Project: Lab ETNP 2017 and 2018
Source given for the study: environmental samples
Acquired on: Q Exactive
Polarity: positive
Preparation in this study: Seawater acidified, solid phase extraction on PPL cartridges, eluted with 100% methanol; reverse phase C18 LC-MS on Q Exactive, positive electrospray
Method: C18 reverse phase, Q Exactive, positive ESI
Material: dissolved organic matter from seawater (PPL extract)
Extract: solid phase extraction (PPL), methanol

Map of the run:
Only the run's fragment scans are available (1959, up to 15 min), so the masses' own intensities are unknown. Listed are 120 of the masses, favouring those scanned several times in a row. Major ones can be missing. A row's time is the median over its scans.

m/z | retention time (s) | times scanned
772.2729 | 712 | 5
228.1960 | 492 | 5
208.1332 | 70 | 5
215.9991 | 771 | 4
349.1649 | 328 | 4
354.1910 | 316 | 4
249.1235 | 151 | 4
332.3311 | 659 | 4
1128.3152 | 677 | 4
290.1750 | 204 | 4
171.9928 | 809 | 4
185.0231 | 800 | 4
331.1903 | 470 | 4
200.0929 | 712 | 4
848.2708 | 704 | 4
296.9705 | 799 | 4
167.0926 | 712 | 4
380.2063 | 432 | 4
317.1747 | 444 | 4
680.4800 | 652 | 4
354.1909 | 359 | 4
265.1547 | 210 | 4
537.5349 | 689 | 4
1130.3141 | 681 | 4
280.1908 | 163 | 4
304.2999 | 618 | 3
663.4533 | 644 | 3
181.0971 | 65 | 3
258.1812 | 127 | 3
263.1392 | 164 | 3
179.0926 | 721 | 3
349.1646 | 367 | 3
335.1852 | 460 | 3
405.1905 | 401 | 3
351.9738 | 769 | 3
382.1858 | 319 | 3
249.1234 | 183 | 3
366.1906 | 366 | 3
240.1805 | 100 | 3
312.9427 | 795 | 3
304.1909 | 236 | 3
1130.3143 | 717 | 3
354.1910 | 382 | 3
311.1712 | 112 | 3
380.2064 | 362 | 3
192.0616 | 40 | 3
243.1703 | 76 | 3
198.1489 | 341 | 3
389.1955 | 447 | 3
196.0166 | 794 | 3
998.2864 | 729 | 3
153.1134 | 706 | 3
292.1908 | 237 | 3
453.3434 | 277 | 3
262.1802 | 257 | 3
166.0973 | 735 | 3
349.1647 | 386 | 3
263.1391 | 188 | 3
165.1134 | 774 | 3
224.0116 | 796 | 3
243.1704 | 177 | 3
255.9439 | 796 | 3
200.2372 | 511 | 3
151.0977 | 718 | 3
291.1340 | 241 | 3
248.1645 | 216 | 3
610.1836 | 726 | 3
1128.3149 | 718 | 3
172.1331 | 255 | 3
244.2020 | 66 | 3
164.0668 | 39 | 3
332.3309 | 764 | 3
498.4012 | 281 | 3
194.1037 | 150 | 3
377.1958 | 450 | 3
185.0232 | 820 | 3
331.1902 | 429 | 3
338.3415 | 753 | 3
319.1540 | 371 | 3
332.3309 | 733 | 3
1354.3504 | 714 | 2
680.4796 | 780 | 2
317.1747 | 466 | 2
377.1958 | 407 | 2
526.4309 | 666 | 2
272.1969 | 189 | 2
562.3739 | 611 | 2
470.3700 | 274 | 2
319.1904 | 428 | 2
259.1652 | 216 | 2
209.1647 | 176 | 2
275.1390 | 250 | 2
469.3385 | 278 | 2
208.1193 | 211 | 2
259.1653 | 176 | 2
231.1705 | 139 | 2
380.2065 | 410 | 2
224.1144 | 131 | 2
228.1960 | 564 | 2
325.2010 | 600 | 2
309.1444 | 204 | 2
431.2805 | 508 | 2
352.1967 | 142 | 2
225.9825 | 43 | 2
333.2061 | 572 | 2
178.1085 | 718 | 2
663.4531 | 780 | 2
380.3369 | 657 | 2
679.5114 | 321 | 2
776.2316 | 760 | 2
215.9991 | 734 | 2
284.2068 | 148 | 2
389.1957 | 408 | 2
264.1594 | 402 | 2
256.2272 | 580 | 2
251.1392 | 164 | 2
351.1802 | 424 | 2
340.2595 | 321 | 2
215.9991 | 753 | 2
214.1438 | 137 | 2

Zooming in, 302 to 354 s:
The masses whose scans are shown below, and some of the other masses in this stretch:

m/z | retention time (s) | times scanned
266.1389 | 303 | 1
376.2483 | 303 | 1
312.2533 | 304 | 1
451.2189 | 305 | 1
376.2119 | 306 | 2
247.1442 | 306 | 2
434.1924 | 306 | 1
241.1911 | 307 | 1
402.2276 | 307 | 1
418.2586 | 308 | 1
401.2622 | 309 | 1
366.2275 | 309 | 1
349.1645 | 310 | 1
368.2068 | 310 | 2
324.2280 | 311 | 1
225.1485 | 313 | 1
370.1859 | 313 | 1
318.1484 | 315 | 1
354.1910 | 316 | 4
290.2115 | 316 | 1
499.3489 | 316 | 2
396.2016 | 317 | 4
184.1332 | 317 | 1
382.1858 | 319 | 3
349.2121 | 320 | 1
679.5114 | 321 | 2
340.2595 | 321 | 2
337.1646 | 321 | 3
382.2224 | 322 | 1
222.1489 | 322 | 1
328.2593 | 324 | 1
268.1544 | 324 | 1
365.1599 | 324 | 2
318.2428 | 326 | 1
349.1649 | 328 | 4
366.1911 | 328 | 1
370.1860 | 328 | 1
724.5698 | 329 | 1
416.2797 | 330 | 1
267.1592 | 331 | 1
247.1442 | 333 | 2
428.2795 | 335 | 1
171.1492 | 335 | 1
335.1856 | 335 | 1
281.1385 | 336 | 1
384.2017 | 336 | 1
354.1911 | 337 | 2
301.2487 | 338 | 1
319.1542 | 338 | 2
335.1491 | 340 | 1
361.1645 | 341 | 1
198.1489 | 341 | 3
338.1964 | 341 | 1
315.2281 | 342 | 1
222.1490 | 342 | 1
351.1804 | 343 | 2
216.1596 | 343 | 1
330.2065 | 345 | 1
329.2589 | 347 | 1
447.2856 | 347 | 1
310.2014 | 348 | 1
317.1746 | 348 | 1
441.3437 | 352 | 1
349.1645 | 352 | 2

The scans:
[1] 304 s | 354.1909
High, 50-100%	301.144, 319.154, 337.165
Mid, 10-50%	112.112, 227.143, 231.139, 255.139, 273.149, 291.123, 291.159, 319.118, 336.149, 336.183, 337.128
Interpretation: Composition C18H28NO6+; not identified further.
Annotated peaks:
- 337.165 = C18H25O6+ (NH3 lost)
- 319.154 = C18H23O5+ (H2O + NH3 lost)
- 301.144 = C18H21O4+ (2 H2O + NH3 lost)
- 291.159 = C17H23O4+ (CH5NO2 lost)
- 291.123 = C16H19O5+
- 273.149 = C17H21O3+
- 255.139 = C17H19O2+
- 231.139 = C15H19O2+
- 227.143 = C16H19O+

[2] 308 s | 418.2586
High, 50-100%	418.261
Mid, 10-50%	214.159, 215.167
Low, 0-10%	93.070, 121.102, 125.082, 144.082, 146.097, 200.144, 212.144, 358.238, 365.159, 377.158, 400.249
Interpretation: Tentative composition C24H36NO5+.
Annotated peaks:
- 418.261 = C24H36NO5+ precursor
- 400.249 = C24H34NO4+ (H2O lost)
- 358.238 = C22H32NO3+ (C2H4O2 lost)
- 215.167 = C15H21N+•
- 214.159 = C15H20N+
- 212.144 = C15H18N+
- 200.144 = C14H18N+
- 146.097 = C10H12N+
- 144.082 = C10H10N+
- 121.102 = C9H13+
- 93.070 = C7H9+

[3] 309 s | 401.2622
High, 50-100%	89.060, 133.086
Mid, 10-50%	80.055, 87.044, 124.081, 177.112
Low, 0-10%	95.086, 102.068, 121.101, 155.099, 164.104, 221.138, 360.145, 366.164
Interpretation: Small ions: 133.086 C6H13O3+, 121.101 C9H13+, 95.086 C7H11+, 89.060 C4H9O2+, 87.044 C4H7O2+.

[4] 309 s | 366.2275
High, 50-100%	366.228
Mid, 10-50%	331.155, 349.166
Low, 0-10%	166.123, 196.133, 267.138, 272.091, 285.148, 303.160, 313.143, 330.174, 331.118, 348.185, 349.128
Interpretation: Probably not a sample metabolite as such: calcium adduct ion, CaC14H36N3O5+.

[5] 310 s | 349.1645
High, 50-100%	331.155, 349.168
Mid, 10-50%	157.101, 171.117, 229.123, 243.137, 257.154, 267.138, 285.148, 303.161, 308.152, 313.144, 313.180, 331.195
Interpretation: Precursor loses 2 H2O to 313.144, CH2O2 + H2O to 285.148. Tentative formulas, best first: C19H25O6+, score 0.93. If right, neutral C19H24O6, [M+H]+. Assuming C19H25O6+: assigned ions: 313.144 C19H21O4+, 285.148 C18H21O3+, 267.138 C18H19O2+, 257.154 C17H21O2+, 243.137 C16H19O2+, 229.123 C15H17O2+, 171.117 C13H15+, 157.101 C12H13+.

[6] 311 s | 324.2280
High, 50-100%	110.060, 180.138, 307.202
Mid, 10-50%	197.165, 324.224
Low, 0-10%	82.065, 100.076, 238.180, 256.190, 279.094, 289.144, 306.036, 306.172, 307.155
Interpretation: Composition C17H30N3O3+; not identified further.
Annotated peaks:
- 307.202 = C17H27N2O3+ (NH3 lost)
- 256.190 = C14H26NO3+ (C3H4N2 lost)
- 238.180 = C14H24NO2+ (C3H6N2O lost)
- 197.165 = C11H21N2O+
- 180.138 = C11H18NO+
- 110.060 = C6H8NO+
- 100.076 = C5H10NO+
- 82.065 = C5H8N+

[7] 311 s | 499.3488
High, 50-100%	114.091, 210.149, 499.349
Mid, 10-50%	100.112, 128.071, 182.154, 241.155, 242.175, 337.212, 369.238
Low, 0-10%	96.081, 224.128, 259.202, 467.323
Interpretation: C25H47N4O6+; most likely C25H46N4O6 as [M+H]+. No structure assigned. Likely class: Fatty Acyls.
Annotated peaks:
- 499.349 = C25H47N4O6+ precursor
- 467.323 = C24H43N4O5+ (CH4O lost)
- 369.238 = C19H33N2O5+
- 337.212 = C18H29N2O4+
- 259.202 = C13H27N2O3+
- 242.175 = C13H24NO3+
- 241.155 = C12H21N2O3+
- 224.128 = C12H18NO3+
- 210.149 = C12H20NO2+
- 182.154 = C11H20NO+
- 128.071 = C6H10NO2+
- 114.091 = C6H12NO+
- 100.112 = C6H14N+
- 96.081 = C6H10N+

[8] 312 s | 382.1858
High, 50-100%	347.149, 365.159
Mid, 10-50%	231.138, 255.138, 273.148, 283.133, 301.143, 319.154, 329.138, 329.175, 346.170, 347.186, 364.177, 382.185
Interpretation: Composition C19H28NO7+; not identified further.
Annotated peaks:
- 382.185 = C19H28NO7+ precursor
- 365.159 = C19H25O7+ (NH3 lost)
- 347.149 = C19H23O6+ (H2O + NH3 lost)
- 329.138 = C19H21O5+ (2 H2O + NH3 lost)
- 319.154 = C18H23O5+ (CH5NO2 lost)
- 301.143 = C18H21O4+
- 283.133 = C18H19O3+
- 273.148 = C17H21O3+
- 255.138 = C17H19O2+
- 231.138 = C15H19O2+

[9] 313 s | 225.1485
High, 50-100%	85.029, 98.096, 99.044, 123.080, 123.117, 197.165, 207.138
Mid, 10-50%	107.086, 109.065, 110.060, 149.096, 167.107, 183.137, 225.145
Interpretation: C13H21O3+; most likely C13H20O3 as [M+H]+. No structure assigned.
Annotated peaks:
- 207.138 = C13H19O2+ (H2O lost)
- 167.107 = C10H15O2+ (C3H6O lost)
- 149.096 = C10H13O+ (C3H8O2 lost)
- 123.117 = C9H15+
- 123.080 = C8H11O+
- 109.065 = C7H9O+
- 107.086 = C8H11+
- 99.044 = C5H7O2+
- 85.029 = C4H5O2+

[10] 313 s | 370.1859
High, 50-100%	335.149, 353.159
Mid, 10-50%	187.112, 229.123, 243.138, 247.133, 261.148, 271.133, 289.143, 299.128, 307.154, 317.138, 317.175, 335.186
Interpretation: C18H28NO7+; most likely C18H24O7 as [M+NH4]+. No structure assigned.
Annotated peaks:
- 353.159 = C18H25O7+ (NH3 lost)
- 335.149 = C18H23O6+ (H2O + NH3 lost)
- 317.138 = C18H21O5+ (2 H2O + NH3 lost)
- 307.154 = C17H23O5+ (CH5NO2 lost)
- 299.128 = C18H19O4+
- 289.143 = C17H21O4+
- 271.133 = C17H19O3+
- 261.148 = C16H21O3+
- 247.133 = C15H19O3+
- 243.138 = C16H19O2+
- 229.123 = C15H17O2+
- 187.112 = C13H15O+

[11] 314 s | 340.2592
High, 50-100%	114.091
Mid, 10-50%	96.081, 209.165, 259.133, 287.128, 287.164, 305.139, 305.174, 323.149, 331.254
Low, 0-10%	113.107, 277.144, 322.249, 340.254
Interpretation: C18H34N3O3+; most likely C18H33N3O3 as [M+H]+. No structure assigned. This scan alone may not settle the call.
Structure candidates for C18H33N3O3 [M+H]+, most likely first:
- O=C1CCCCCNC(=O)CCCCCNC(=O)CCCCCN1, p=0.20
- other, p=0.80
Annotated peaks:
- 322.249 = C18H32N3O2+ (H2O lost)
- 209.165 = C12H21N2O+
- 114.091 = C6H12NO+
- 113.107 = C6H13N2+
- 96.081 = C6H10N+

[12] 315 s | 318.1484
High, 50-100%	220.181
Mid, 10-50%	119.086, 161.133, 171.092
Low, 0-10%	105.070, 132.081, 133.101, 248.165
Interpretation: Small ions: 171.092 C11H11N2+, 161.133 C12H17+, 133.101 C10H13+, 119.086 C9H11+, 105.070 C8H9+. Tentative formulas, best first: C13H24N3O4S+, score 0.41.

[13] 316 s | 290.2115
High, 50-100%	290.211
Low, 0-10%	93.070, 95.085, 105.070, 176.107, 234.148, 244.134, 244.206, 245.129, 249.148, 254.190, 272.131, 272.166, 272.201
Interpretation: Composition C18H28NO2+; not identified further.
Annotated peaks:
- 290.211 = C18H28NO2+ precursor
- 272.201 = C18H26NO+ (H2O lost)
- 254.190 = C18H24N+ (2 H2O lost)
- 244.206 = C17H26N+ (CH2O2 lost)
- 176.107 = C11H14NO+
- 105.070 = C8H9+
- 95.085 = C7H11+
- 93.070 = C7H9+

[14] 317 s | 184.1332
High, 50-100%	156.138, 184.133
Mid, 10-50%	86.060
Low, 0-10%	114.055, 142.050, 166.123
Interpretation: Composition C10H18NO2+; not identified further.
Annotated peaks:
- 184.133 = C10H18NO2+ precursor
- 166.123 = C10H16NO+ (H2O lost)
- 156.138 = C9H18NO+ (CO lost)
- 114.055 = C5H8NO2+ (C5H10 lost)
- 86.060 = C4H8NO+ (C6H10O lost)

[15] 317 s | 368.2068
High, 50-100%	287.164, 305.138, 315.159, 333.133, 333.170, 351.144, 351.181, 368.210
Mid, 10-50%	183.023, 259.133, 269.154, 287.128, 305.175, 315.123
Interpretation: Precursor loses NH3 to 351.181, H2O + NH3 to 333.170.

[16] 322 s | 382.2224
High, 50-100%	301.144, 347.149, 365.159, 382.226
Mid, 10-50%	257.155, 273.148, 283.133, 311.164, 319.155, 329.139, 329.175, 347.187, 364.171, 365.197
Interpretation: Precursor loses NH3 to 365.197, H2O + NH3 to 347.187.

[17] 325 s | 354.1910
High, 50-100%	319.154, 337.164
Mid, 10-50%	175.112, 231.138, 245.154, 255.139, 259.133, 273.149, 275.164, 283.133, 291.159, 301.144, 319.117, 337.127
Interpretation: C18H28NO6+; most likely C18H24O6 as [M+NH4]+. No structure assigned.
Annotated peaks:
- 337.164 = C18H25O6+ (NH3 lost)
- 319.154 = C18H23O5+ (H2O + NH3 lost)
- 301.144 = C18H21O4+ (2 H2O + NH3 lost)
- 291.159 = C17H23O4+ (CH5NO2 lost)
- 283.133 = C18H19O3+
- 275.164 = C17H23O3+ (CH5NO3 lost)
- 273.149 = C17H21O3+
- 259.133 = C16H19O3+
- 255.139 = C17H19O2+
- 245.154 = C16H21O2+
- 231.138 = C15H19O2+
- 175.112 = C12H15O+

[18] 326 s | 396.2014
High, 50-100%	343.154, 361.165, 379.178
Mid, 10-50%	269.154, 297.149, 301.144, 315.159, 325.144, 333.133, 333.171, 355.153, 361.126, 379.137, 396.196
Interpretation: C20H30NO7+; most likely C20H26O7 as [M+NH4]+. No structure assigned.
Annotated peaks:
- 361.165 = C20H25O6+ (H2O + NH3 lost)
- 343.154 = C20H23O5+ (2 H2O + NH3 lost)
- 333.171 = C19H25O5+ (CH5NO2 lost)
- 333.133 = C18H21O6+
- 325.144 = C20H21O4+
- 315.159 = C19H23O4+
- 301.144 = C18H21O4+
- 297.149 = C19H21O3+
- 269.154 = C18H21O2+

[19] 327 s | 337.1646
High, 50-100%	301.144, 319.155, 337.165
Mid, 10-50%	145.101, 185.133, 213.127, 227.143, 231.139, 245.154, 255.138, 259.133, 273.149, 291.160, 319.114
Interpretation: Composition C18H25O6+; not identified further.
Annotated peaks:
- 337.165 = C18H25O6+ precursor
- 319.155 = C18H23O5+ (H2O lost)
- 301.144 = C18H21O4+ (2 H2O lost)
- 273.149 = C17H21O3+ (CH2O2 + H2O lost)
- 259.133 = C16H19O3+ (C2H6O3 lost)
- 255.138 = C17H19O2+
- 245.154 = C16H21O2+ (C2H4O4 lost)
- 231.139 = C15H19O2+
- 227.143 = C16H19O+
- 213.127 = C15H17O+
- 185.133 = C14H17+
- 145.101 = C11H13+

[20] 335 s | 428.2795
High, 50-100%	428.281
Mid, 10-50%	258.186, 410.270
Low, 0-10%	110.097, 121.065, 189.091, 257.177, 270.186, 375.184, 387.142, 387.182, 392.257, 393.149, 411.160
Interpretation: Tentative composition C26H38NO4+.
Annotated peaks:
- 428.281 = C26H38NO4+ precursor
- 410.270 = C26H36NO3+ (H2O lost)
- 270.186 = C18H24NO+
- 258.186 = C17H24NO+
- 257.177 = C17H23NO+•
- 189.091 = C12H13O2+
- 121.065 = C8H9O+
- 110.097 = C7H12N+

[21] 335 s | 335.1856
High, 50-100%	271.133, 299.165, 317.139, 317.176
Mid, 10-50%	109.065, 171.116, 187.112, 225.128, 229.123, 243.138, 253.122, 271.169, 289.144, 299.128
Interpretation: Precursor loses H2O to 317.176, 2 H2O to 299.165, C2H6O to 289.144, CH2O2 + H2O to 271.169. Small ions: 171.116 C13H15+, 109.065 C7H9O+.

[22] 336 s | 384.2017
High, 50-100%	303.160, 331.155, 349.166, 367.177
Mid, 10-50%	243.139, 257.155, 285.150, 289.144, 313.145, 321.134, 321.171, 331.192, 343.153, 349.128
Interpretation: C19H30NO7+; most likely C19H26O7 as [M+NH4]+. No structure assigned.

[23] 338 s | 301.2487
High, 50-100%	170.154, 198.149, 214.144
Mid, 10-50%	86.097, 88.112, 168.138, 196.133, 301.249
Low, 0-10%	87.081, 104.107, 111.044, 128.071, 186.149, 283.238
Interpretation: C16H33N2O3+; most likely C16H32N2O3 as [M+H]+. No structure assigned. Likely class: Fatty Acyls.
Structure candidates for C16H32N2O3 [M+H]+, most likely first:
- CCCCCNC(=O)CCCCC(=O)NCCCCCO (in silico), p=0.18
- other, p=0.82
Annotated peaks:
- 301.249 = C16H33N2O3+ precursor
- 283.238 = C16H31N2O2+ (H2O lost)
- 214.144 = C11H20NO3+ (C5H13N lost)
- 198.149 = C11H20NO2+
- 186.149 = C10H20NO2+
- 170.154 = C10H20NO+
- 168.138 = C10H18NO+
- 128.071 = C6H10NO2+
- 111.044 = C6H7O2+
- 104.107 = C5H14NO+
- 88.112 = C5H14N+
- 87.081 = C5H11O+
- 86.097 = C5H12N+

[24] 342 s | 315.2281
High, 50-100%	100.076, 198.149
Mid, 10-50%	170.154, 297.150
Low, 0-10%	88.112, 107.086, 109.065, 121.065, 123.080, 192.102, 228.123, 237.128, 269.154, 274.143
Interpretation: C16H31N2O4+; most likely C16H30N2O4 as [M+H]+. No structure assigned.
Annotated peaks:
- 228.123 = C11H18NO4+ (C5H13N lost)
- 198.149 = C11H20NO2+
- 170.154 = C10H20NO+
- 123.080 = C8H11O+
- 121.065 = C8H9O+
- 109.065 = C7H9O+
- 107.086 = C8H11+
- 100.076 = C5H10NO+
- 88.112 = C5H14N+

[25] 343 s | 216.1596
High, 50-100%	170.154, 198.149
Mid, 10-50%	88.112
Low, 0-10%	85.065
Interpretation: C11H22NO3+; most likely C11H21NO3 as [M+H]+. No structure assigned. Likely class: Fatty Acyls.
Structure candidates for C11H21NO3 [M+H]+, most likely first:
- 6-oxo-6-(pentylamino)hexanoic acid, CCCCCNC(=O)CCCCC(=O)O, p=0.39
- 6-(3-methylbutylamino)-6-oxohexanoic acid, CC(C)CCNC(=O)CCCCC(=O)O, p=0.19
- 6-(2-methylbutylamino)-6-oxohexanoic acid, CCC(C)CNC(=O)CCCCC(=O)O, p=0.09
- other, p=0.33
Annotated peaks:
- 198.149 = C11H20NO2+ (H2O lost)
- 170.154 = C10H20NO+ (CH2O2 lost)
- 88.112 = C5H14N+
- 85.065 = C5H9O+

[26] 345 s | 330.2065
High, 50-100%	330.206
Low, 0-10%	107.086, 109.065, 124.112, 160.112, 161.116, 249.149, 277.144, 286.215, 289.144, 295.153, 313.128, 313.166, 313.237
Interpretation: Tentative composition C20H28NO3+.

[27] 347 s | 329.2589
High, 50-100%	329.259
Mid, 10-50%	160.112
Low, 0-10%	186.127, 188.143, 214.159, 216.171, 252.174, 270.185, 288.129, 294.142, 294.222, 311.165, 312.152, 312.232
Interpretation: Tentative composition C21H33N2O+.
Annotated peaks:
- 329.259 = C21H33N2O+ precursor
- 312.232 = C21H30NO+ (NH3 lost)
- 294.222 = C21H28N+ (H2O + NH3 lost)
- 270.185 = C18H24NO+ (C3H9N lost)
- 214.159 = C15H20N+
- 188.143 = C13H18N+
- 186.127 = C13H16N+
- 160.112 = C11H14N+

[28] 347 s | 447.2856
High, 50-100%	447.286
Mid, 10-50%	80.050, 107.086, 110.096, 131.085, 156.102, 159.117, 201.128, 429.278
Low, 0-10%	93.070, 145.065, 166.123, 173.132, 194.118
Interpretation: Composition C25H39N2O5+; not identified further.
Annotated peaks:
- 447.286 = C25H39N2O5+ precursor
- 201.128 = C14H17O+
- 194.118 = C11H16NO2+
- 173.132 = C13H17+
- 166.123 = C10H16NO+
- 159.117 = C12H15+
- 156.102 = C8H14NO2+
- 145.065 = C10H9O+
- 131.085 = C10H11+
- 110.096 = C7H12N+
- 107.086 = C8H11+
- 93.070 = C7H9+
- 80.050 = C5H6N+

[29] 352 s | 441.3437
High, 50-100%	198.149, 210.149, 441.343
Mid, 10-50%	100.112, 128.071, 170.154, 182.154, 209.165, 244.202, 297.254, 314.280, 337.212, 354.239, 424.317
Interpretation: C23H45N4O4+; most likely C23H44N4O4 as [M+H]+. No structure assigned.
Annotated peaks:
- 441.343 = C23H45N4O4+ precursor
- 424.317 = C23H42N3O4+ (NH3 lost)
- 354.239 = C18H32N3O4+ (C5H13N lost)
- 314.280 = C17H36N3O2+
- 297.254 = C17H33N2O2+
- 244.202 = C12H26N3O2+
- 210.149 = C12H20NO2+
- 209.165 = C12H21N2O+
- 198.149 = C11H20NO2+
- 182.154 = C11H20NO+
- 170.154 = C10H20NO+
- 128.071 = C6H10NO2+
- 100.112 = C6H14N+

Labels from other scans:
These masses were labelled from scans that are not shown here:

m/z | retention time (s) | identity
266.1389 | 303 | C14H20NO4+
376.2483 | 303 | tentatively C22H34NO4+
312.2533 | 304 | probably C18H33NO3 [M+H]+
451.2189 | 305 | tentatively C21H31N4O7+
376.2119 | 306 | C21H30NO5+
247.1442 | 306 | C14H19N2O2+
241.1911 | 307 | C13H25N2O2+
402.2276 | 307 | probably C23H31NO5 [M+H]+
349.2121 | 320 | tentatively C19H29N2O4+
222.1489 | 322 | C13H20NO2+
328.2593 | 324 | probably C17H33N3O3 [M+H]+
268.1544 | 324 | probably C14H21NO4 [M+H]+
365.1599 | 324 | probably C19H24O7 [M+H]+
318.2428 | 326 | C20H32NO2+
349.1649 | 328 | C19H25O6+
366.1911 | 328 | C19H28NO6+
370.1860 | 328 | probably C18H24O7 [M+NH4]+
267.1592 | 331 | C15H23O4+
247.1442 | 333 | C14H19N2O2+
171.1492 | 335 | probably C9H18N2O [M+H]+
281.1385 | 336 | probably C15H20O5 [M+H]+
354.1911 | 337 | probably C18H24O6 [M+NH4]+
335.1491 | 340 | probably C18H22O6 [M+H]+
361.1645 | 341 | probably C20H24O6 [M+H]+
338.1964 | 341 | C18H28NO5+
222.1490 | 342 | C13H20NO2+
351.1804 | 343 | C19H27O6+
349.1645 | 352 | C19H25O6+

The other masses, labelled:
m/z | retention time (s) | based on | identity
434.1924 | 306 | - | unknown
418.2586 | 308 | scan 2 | tentatively C24H36NO5+
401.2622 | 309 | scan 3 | unknown
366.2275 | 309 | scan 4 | probably a calcium adduct ion
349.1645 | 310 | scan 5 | unknown
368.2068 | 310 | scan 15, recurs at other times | unknown (perhaps background, or a peak's tail)
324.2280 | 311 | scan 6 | C17H30N3O3+
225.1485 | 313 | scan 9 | probably C13H20O3 [M+H]+
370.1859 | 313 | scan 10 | probably C18H24O7 [M+NH4]+
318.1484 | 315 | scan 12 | unknown
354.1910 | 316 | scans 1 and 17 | probably C18H24O6 [M+NH4]+
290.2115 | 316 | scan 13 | C18H28NO2+
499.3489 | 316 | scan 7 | probably C25H46N4O6 [M+H]+
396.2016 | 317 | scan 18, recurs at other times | probably C20H26O7 [M+NH4]+ (perhaps background, or a peak's tail)
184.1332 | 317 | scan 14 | C10H18NO2+
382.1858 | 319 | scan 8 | C19H28NO7+
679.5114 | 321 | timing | probably [2M+H]+ of the molecule that gives 340.2595 (C18H33N3O3)
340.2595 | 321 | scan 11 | probably C18H33N3O3 [M+H]+
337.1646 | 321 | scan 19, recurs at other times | C18H25O6+ (perhaps background, or a peak's tail)
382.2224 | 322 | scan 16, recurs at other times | unknown (perhaps background, or a peak's tail)
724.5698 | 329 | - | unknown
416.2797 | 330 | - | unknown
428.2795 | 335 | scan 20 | tentatively C26H38NO4+
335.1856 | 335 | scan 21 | unknown
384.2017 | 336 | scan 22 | probably C19H26O7 [M+NH4]+
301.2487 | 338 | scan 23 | probably C16H32N2O3 [M+H]+
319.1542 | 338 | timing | probably [M+H-H2O]+ of the molecule that gives 354.1911 (C18H24O6)
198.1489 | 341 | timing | probably [M+H-H2O]+ of the molecule that gives 216.1596 (C11H21NO3)
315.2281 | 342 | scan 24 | probably C16H30N2O4 [M+H]+
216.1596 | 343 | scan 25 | probably C11H21NO3 [M+H]+
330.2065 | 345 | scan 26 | tentatively C20H28NO3+
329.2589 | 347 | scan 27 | tentatively C21H33N2O+
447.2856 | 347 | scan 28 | C25H39N2O5+
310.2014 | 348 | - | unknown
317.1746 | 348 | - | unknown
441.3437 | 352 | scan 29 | probably C23H44N4O4 [M+H]+

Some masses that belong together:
- At 321 s, 2 masses probably come from one molecule, C18H33N3O3: 340.2595 [M+H]+ and 679.5114 [2M+H]+.
- At 337 s, 2 masses probably come from one molecule, C18H24O6: 354.1911 [M+NH4]+ and 319.1542 [M+H-H2O]+.
- At 343 s, 2 masses probably come from one molecule, C11H21NO3: 216.1596 [M+H]+ and 198.1489 [M+H-H2O]+.